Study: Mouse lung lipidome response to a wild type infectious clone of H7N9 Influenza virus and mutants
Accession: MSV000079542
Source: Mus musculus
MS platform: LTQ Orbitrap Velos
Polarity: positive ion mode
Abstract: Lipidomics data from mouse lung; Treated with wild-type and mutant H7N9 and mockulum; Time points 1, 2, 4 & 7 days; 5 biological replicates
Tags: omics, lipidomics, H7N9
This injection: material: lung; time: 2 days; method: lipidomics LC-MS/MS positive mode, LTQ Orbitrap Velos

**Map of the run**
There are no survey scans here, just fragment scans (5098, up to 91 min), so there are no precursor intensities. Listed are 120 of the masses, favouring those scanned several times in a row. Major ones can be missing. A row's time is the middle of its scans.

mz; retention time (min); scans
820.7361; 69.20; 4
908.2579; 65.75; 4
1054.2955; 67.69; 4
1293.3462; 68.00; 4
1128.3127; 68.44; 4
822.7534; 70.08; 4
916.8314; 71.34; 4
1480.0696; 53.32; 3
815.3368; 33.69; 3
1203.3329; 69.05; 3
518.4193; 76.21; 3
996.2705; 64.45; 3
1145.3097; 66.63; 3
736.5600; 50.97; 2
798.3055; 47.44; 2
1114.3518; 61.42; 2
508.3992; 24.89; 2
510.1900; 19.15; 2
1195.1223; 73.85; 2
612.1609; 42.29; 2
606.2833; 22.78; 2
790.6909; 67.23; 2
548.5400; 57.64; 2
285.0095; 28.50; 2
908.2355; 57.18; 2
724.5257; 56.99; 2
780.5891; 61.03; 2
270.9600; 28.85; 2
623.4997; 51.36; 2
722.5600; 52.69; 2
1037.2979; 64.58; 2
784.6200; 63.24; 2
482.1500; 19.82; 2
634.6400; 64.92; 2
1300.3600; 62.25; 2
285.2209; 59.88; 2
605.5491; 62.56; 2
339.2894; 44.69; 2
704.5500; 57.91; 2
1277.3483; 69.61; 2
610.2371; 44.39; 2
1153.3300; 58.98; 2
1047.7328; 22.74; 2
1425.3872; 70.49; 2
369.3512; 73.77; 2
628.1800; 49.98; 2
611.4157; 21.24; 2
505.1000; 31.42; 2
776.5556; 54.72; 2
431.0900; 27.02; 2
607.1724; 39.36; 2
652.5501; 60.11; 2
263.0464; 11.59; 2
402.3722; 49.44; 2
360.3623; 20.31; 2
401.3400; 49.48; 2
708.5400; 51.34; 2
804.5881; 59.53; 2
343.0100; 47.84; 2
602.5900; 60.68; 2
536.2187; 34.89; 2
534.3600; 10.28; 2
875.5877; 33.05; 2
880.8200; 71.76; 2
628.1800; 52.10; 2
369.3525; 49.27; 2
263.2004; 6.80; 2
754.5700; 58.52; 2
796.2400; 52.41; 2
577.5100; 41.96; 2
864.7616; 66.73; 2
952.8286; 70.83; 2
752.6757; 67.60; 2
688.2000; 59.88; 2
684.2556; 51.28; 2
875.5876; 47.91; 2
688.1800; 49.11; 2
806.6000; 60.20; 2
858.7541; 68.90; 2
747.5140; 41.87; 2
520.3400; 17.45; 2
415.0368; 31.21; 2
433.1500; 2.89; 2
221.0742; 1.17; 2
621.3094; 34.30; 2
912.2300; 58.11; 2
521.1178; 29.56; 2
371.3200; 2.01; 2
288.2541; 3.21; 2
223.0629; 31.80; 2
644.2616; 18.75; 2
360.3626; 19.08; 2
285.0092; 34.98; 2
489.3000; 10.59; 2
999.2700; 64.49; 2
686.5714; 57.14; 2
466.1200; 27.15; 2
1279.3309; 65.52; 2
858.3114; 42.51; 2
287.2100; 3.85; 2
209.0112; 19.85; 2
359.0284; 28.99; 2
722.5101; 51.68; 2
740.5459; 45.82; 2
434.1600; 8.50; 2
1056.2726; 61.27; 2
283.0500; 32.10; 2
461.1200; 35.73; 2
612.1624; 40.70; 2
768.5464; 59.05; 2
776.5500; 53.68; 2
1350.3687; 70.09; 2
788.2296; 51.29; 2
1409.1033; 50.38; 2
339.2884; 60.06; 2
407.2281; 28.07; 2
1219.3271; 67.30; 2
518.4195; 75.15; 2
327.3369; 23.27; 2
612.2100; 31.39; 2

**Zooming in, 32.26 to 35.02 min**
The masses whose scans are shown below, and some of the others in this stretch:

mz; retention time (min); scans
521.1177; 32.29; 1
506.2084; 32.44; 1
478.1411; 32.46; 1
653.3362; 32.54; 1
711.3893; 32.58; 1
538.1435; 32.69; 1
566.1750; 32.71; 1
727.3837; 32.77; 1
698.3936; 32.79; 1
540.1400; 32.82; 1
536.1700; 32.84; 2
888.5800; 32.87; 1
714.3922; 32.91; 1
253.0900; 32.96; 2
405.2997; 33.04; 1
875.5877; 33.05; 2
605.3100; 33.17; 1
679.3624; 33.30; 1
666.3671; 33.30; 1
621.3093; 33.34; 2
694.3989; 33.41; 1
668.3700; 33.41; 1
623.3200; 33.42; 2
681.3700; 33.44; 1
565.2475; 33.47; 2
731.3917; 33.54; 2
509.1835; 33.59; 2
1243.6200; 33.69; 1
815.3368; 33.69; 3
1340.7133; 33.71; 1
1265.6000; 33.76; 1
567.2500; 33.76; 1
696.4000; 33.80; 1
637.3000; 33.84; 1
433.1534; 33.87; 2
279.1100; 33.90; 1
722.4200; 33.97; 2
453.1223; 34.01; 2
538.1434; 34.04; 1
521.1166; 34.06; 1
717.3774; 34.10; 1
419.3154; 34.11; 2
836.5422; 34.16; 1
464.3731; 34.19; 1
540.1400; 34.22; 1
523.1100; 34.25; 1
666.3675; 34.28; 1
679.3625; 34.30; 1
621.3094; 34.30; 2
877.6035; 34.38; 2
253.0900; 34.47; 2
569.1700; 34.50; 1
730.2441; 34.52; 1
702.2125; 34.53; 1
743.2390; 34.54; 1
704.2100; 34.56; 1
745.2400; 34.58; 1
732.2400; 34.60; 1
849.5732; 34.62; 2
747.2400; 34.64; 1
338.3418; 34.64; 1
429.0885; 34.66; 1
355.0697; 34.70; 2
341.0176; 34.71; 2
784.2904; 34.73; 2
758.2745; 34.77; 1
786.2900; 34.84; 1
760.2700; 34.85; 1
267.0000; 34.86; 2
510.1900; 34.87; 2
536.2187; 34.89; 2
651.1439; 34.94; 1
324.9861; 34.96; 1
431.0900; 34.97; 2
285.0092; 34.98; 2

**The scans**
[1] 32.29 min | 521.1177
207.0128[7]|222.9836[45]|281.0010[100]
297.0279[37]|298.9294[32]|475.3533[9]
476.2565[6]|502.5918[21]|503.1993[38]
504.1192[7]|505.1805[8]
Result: Likely siloxane background ion. A better scan would help confirm this. Confidence 0.93.

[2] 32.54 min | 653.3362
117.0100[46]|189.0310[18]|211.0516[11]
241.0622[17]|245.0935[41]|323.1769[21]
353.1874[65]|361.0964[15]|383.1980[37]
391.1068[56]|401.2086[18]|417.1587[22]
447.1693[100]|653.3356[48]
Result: Best ion formula, uncertain: C34H55O8P2+. Confidence 0.57.
Fragment ions:
- 189.0310 = C7H10O4P+
- 211.0516 = C10H12O3P+
- 241.0622 = C11H14O4P+
- 245.0935 = C11H18O4P+
- 323.1769 = C18H28O3P+
- 353.1874 = C19H30O4P+
- 361.0964 = C15H23O6P2+
- 383.1980 = C20H32O5P+
- 391.1068 = C16H25O7P2+
- 417.1587 = C19H31O6P2+
- 447.1693 = C20H33O7P2+
- 653.3356 = C34H55O8P2+ (precursor)

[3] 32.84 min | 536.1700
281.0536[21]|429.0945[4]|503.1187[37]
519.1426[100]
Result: Likely siloxane background ion. A better scan would help confirm this. Confidence 0.93.

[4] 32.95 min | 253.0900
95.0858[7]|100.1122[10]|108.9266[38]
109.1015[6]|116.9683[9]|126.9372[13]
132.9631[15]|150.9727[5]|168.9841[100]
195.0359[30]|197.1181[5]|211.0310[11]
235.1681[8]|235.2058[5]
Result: By mass alone: 109.1015 C8H13+, 95.0858 C7H11+.

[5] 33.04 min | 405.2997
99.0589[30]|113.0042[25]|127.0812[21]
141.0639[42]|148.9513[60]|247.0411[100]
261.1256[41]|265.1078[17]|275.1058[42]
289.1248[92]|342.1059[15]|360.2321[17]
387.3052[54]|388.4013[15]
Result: Best ion formula, uncertain: C25H41O4+. A better scan would help confirm this. Some main peaks are unassigned, so the spectrum may be mixed.

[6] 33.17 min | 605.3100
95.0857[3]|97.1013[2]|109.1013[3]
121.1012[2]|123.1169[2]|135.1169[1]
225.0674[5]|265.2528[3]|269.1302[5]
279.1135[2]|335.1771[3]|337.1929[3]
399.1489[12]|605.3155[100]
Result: By mass alone: 135.1169 C10H15+, 123.1169 C9H15+, 121.1012 C9H13+, 109.1013 C8H13+, 97.1013 C7H13+, 95.0857 C7H11+.

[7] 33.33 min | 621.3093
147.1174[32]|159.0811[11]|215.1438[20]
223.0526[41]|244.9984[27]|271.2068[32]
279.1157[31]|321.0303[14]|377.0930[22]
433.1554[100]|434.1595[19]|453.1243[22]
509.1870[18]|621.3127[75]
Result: Ion C33H51O7P2+, likely [M+H]+ of C33H50O7P2; structure open. Confidence 0.92. Class: Benzene and substituted derivatives.
Fragment ions:
- 147.1174 = C11H15+
- 159.0811 = C11H11O+
- 215.1438 = C15H19O+
- 223.0526 = C11H12O3P+
- 244.9984 = C5H11O7P2+
- 271.2068 = C19H27O+
- 377.0930 = C15H23O7P2+
- 433.1554 = C19H31O7P2+ loss of C14H20
- 453.1243 = C21H27O7P2+ loss of C12H24
- 509.1870 = C25H35O7P2+ loss of C8H16
- 621.3127 = C33H51O7P2+ (precursor)

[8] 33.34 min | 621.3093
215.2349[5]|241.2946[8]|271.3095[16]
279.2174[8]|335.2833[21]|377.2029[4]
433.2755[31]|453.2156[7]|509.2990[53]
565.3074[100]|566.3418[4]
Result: Composition C33H51O7P2+; not identified further. A better scan would help confirm this.

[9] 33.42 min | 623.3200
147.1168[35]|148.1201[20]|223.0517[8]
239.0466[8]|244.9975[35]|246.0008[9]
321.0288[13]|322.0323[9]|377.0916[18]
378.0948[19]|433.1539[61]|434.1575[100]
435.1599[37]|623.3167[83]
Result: Best ion formula, uncertain: C33H51O7P2+. The selected precursor is its M+2 isotope peak.

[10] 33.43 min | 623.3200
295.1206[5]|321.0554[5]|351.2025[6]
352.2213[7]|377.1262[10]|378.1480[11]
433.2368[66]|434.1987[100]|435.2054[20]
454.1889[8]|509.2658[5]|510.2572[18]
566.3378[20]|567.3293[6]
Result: Best ion formula, uncertain: C33H51O7P2+. The selected precursor is its M+2 isotope peak. Confidence 0.63.

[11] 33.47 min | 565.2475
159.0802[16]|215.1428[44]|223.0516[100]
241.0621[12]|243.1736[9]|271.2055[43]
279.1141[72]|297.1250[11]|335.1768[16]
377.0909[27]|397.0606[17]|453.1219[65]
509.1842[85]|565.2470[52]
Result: Best ion formula, uncertain: C29H43O7P2+. Confidence 0.58.
Fragment ions:
- 159.0802 = C11H11O+
- 215.1428 = C15H19O+
- 223.0516 = C11H12O3P+
- 241.0621 = C11H14O4P+
- 243.1736 = C17H23O+
- 271.2055 = C19H27O+
- 279.1141 = C15H20O3P+
- 297.1250 = C15H22O4P+
- 335.1768 = C19H28O3P+
- 377.0909 = C15H23O7P2+ loss of C14H20
- 397.0606 = C17H19O7P2+ loss of C12H24
- 453.1219 = C21H27O7P2+ loss of C8H16
- 509.1842 = C25H35O7P2+ loss of C4H8
- 565.2470 = C29H43O7P2+ (precursor)

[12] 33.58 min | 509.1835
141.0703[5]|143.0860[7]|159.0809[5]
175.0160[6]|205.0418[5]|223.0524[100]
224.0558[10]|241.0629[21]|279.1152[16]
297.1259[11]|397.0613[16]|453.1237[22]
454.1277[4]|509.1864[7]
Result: Likely metal adduct ion. Confidence 0.66.

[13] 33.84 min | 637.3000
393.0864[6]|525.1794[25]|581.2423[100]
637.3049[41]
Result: Tentative formulas, best first: C27H50NaO15+ 0.10.

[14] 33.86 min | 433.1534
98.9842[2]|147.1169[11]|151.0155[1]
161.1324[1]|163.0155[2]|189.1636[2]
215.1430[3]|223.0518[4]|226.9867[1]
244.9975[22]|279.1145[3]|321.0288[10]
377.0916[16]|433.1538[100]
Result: Precursor loses C4H8 to 377.0916. By mass alone: 161.1324 C12H17+, 147.1169 C11H15+. Tentative formulas, best first: C19H31O7P2+ 0.40; C24H27NaO4P+ 0.09.

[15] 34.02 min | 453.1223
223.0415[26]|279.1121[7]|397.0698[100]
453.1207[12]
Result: No annotation.

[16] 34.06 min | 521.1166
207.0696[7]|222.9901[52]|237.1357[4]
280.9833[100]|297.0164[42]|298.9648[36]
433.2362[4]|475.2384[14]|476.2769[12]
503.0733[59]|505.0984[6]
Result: Likely siloxane background ion. A better scan would help confirm this. Confidence 0.93.

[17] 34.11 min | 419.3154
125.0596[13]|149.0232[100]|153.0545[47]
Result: Best ion formula, uncertain: C26H43O4+. Confidence 0.76.
Fragment ions:
- 125.0596 = C7H9O2+
- 149.0232 = C8H5O3+
- 153.0545 = C8H9O3+

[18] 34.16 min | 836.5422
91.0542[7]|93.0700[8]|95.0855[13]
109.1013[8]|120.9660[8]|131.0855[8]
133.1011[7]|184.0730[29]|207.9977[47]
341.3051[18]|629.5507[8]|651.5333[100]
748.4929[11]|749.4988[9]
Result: A weak lead: PS 40:6, C46H78NO10P, [M+H]+. Confidence 0.69.
Fragment ions:
- 91.0542 = C7H7+
- 93.0700 = C7H9+
- 95.0855 = C7H11+
- 109.1013 = C8H13+
- 131.0855 = C10H11+
- 133.1011 = C10H13+
- 184.0730 = C5H15NO4P+
- 341.3051 = C21H41O3+
- 629.5507 = C41H73O4+
- 748.4929 = C42H71NO8P+ loss of C4H8O2

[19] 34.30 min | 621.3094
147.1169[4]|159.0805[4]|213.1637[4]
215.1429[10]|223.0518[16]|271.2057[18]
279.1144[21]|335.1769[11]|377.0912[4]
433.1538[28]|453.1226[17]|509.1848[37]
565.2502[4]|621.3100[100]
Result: Ion C33H51O7P2+, likely [M+H]+ of C33H50O7P2; structure open. Confidence 0.96.
Fragment ions:
- 147.1169 = C11H15+
- 159.0805 = C11H11O+
- 213.1637 = C16H21+
- 215.1429 = C15H19O+
- 223.0518 = C11H12O3P+
- 271.2057 = C19H27O+
- 279.1144 = C15H20O3P+
- 335.1769 = C19H28O3P+
- 377.0912 = C15H23O7P2+
- 433.1538 = C19H31O7P2+ loss of C14H20
- 453.1226 = C21H27O7P2+ loss of C12H24
- 509.1848 = C25H35O7P2+ loss of C8H16
- 565.2502 = C29H43O7P2+ loss of C4H8
- 621.3100 = C33H51O7P2+ (precursor)

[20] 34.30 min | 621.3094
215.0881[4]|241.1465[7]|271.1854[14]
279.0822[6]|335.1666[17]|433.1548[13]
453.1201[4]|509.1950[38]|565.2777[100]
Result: Composition C33H51O7P2+; not identified further. A better scan would help confirm this. Some main peaks are unassigned, so the spectrum may be mixed.

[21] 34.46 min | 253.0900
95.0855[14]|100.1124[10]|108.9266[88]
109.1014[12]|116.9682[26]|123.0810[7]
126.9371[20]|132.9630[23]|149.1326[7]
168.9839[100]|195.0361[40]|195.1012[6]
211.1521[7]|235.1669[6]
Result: By mass alone: 149.1326 C11H17+, 123.0810 C8H11O+, 109.1014 C8H13+, 95.0855 C7H11+.

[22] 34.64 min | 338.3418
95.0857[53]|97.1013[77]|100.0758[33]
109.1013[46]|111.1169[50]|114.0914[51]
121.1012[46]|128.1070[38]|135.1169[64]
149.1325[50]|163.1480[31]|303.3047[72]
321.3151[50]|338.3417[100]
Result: Ion C22H44NO+, likely [M+H]+ of C22H43NO; structure open. Confidence 0.94.
Fragment ions:
- 95.0857 = C7H11+
- 97.1013 = C7H13+
- 100.0758 = C5H10NO+
- 109.1013 = C8H13+
- 111.1169 = C8H15+
- 114.0914 = C6H12NO+
- 121.1012 = C9H13+
- 128.1070 = C7H14NO+
- 135.1169 = C10H15+
- 149.1325 = C11H17+
- 163.1480 = C12H19+
- 303.3047 = C22H39+ loss of H2O + NH3
- 321.3151 = C22H41O+ loss of NH3
- 338.3417 = C22H44NO+ (precursor)

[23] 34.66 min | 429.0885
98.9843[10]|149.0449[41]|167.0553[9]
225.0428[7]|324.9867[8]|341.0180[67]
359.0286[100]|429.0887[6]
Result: Likely siloxane background ion. Confidence 0.95.

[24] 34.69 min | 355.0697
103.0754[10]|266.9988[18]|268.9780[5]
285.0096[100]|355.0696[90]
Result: Likely siloxane background ion. Confidence 0.95.

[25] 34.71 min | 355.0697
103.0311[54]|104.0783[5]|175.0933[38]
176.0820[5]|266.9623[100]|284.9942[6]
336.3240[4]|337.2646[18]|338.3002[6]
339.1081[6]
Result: Likely siloxane background ion. A better scan would help confirm this. Confidence 0.93.

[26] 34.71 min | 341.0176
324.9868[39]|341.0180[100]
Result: Tentative formulas, best first: C14H14ClN2O2S2+ 0.38.

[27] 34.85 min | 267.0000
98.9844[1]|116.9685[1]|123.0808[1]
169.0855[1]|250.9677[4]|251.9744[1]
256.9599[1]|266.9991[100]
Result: Likely inorganic or metal-containing ion. A better scan would help confirm this. Confidence 0.78.

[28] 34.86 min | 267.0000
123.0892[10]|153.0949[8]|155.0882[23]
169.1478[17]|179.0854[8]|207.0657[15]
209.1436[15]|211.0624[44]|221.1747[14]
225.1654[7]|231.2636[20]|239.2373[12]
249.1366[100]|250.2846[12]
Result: Likely inorganic or metal-containing ion. A better scan would help confirm this. Confidence 0.72.

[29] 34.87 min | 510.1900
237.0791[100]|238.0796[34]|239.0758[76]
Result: Tentative formulas, best first: C23H32N3O8S+ 0.12.

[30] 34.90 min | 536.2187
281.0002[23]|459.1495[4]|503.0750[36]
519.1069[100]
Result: Likely siloxane background ion. A better scan would help confirm this. Confidence 0.93.

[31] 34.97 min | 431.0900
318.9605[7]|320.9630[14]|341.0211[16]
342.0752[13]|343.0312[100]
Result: Tentative formulas, best first: C20H19N2O7S+ 0.30.

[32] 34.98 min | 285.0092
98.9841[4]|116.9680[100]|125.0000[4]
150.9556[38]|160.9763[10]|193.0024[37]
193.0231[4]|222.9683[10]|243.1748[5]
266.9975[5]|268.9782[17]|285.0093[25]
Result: Likely inorganic or metal-containing ion. Confidence 0.80.

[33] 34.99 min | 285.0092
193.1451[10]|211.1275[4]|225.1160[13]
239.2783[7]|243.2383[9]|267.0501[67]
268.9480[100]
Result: Likely inorganic or metal-containing ion. A better scan would help confirm this. Confidence 0.78.

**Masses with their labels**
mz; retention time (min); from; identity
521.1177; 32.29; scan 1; probably a siloxane background ion
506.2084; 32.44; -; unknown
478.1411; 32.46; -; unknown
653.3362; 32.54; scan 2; tentatively C34H55O8P2+
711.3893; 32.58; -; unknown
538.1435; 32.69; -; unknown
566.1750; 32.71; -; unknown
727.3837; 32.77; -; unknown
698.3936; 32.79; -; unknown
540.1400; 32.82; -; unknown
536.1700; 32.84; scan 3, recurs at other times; probably a siloxane background ion (perhaps background, or a peak's tail)
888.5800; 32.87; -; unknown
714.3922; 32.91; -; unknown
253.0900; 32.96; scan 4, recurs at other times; unknown (perhaps background, or a peak's tail)
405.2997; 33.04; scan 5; tentatively C25H41O4+ (the spectrum may be mixed)
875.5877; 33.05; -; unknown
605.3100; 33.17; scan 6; unknown
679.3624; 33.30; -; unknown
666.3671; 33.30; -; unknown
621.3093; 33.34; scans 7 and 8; probably C33H50O7P2 [M+H]+
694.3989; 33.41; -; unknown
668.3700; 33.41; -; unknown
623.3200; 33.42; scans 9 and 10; perhaps an isotope peak of C33H51O7P2+
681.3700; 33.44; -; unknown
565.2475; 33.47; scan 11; tentatively C29H43O7P2+
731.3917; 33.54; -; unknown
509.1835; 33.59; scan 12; probably a metal adduct ion
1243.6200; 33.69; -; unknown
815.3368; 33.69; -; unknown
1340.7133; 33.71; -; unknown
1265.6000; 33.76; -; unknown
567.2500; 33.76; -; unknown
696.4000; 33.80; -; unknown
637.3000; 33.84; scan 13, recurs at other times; unknown (perhaps background, or a peak's tail)
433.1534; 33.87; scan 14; unknown
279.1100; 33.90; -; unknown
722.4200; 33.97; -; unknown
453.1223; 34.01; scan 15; unknown
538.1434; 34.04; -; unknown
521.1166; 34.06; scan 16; probably a siloxane background ion
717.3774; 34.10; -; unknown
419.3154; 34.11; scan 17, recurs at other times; tentatively C26H43O4+ (perhaps background, or a peak's tail)
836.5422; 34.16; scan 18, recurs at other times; tentatively PS 40:6, C46H78NO10P [M+H]+ (perhaps background, or a peak's tail)
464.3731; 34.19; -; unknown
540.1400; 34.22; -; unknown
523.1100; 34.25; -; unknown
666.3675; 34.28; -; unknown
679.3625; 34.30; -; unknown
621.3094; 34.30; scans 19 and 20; probably C33H50O7P2 [M+H]+
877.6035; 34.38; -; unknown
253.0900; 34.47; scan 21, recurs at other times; unknown (perhaps background, or a peak's tail)
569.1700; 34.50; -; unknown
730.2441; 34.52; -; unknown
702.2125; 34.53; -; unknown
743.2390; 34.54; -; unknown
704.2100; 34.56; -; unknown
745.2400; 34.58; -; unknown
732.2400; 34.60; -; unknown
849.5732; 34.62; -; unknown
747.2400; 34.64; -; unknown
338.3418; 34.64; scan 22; probably C22H43NO [M+H]+
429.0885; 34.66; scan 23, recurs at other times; probably a siloxane background ion (perhaps background, or a peak's tail)
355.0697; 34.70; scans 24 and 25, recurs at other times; probably a siloxane background ion (perhaps background, or a peak's tail)
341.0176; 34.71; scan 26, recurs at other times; unknown (perhaps background, or a peak's tail)
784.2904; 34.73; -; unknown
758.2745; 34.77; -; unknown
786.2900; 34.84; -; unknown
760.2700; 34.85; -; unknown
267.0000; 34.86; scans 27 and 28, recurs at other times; probably an inorganic or metal-containing ion (perhaps background, or a peak's tail)
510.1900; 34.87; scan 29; unknown
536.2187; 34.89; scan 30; probably a siloxane background ion
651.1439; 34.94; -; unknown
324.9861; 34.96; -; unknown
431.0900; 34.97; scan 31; unknown
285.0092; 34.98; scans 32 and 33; probably an inorganic or metal-containing ion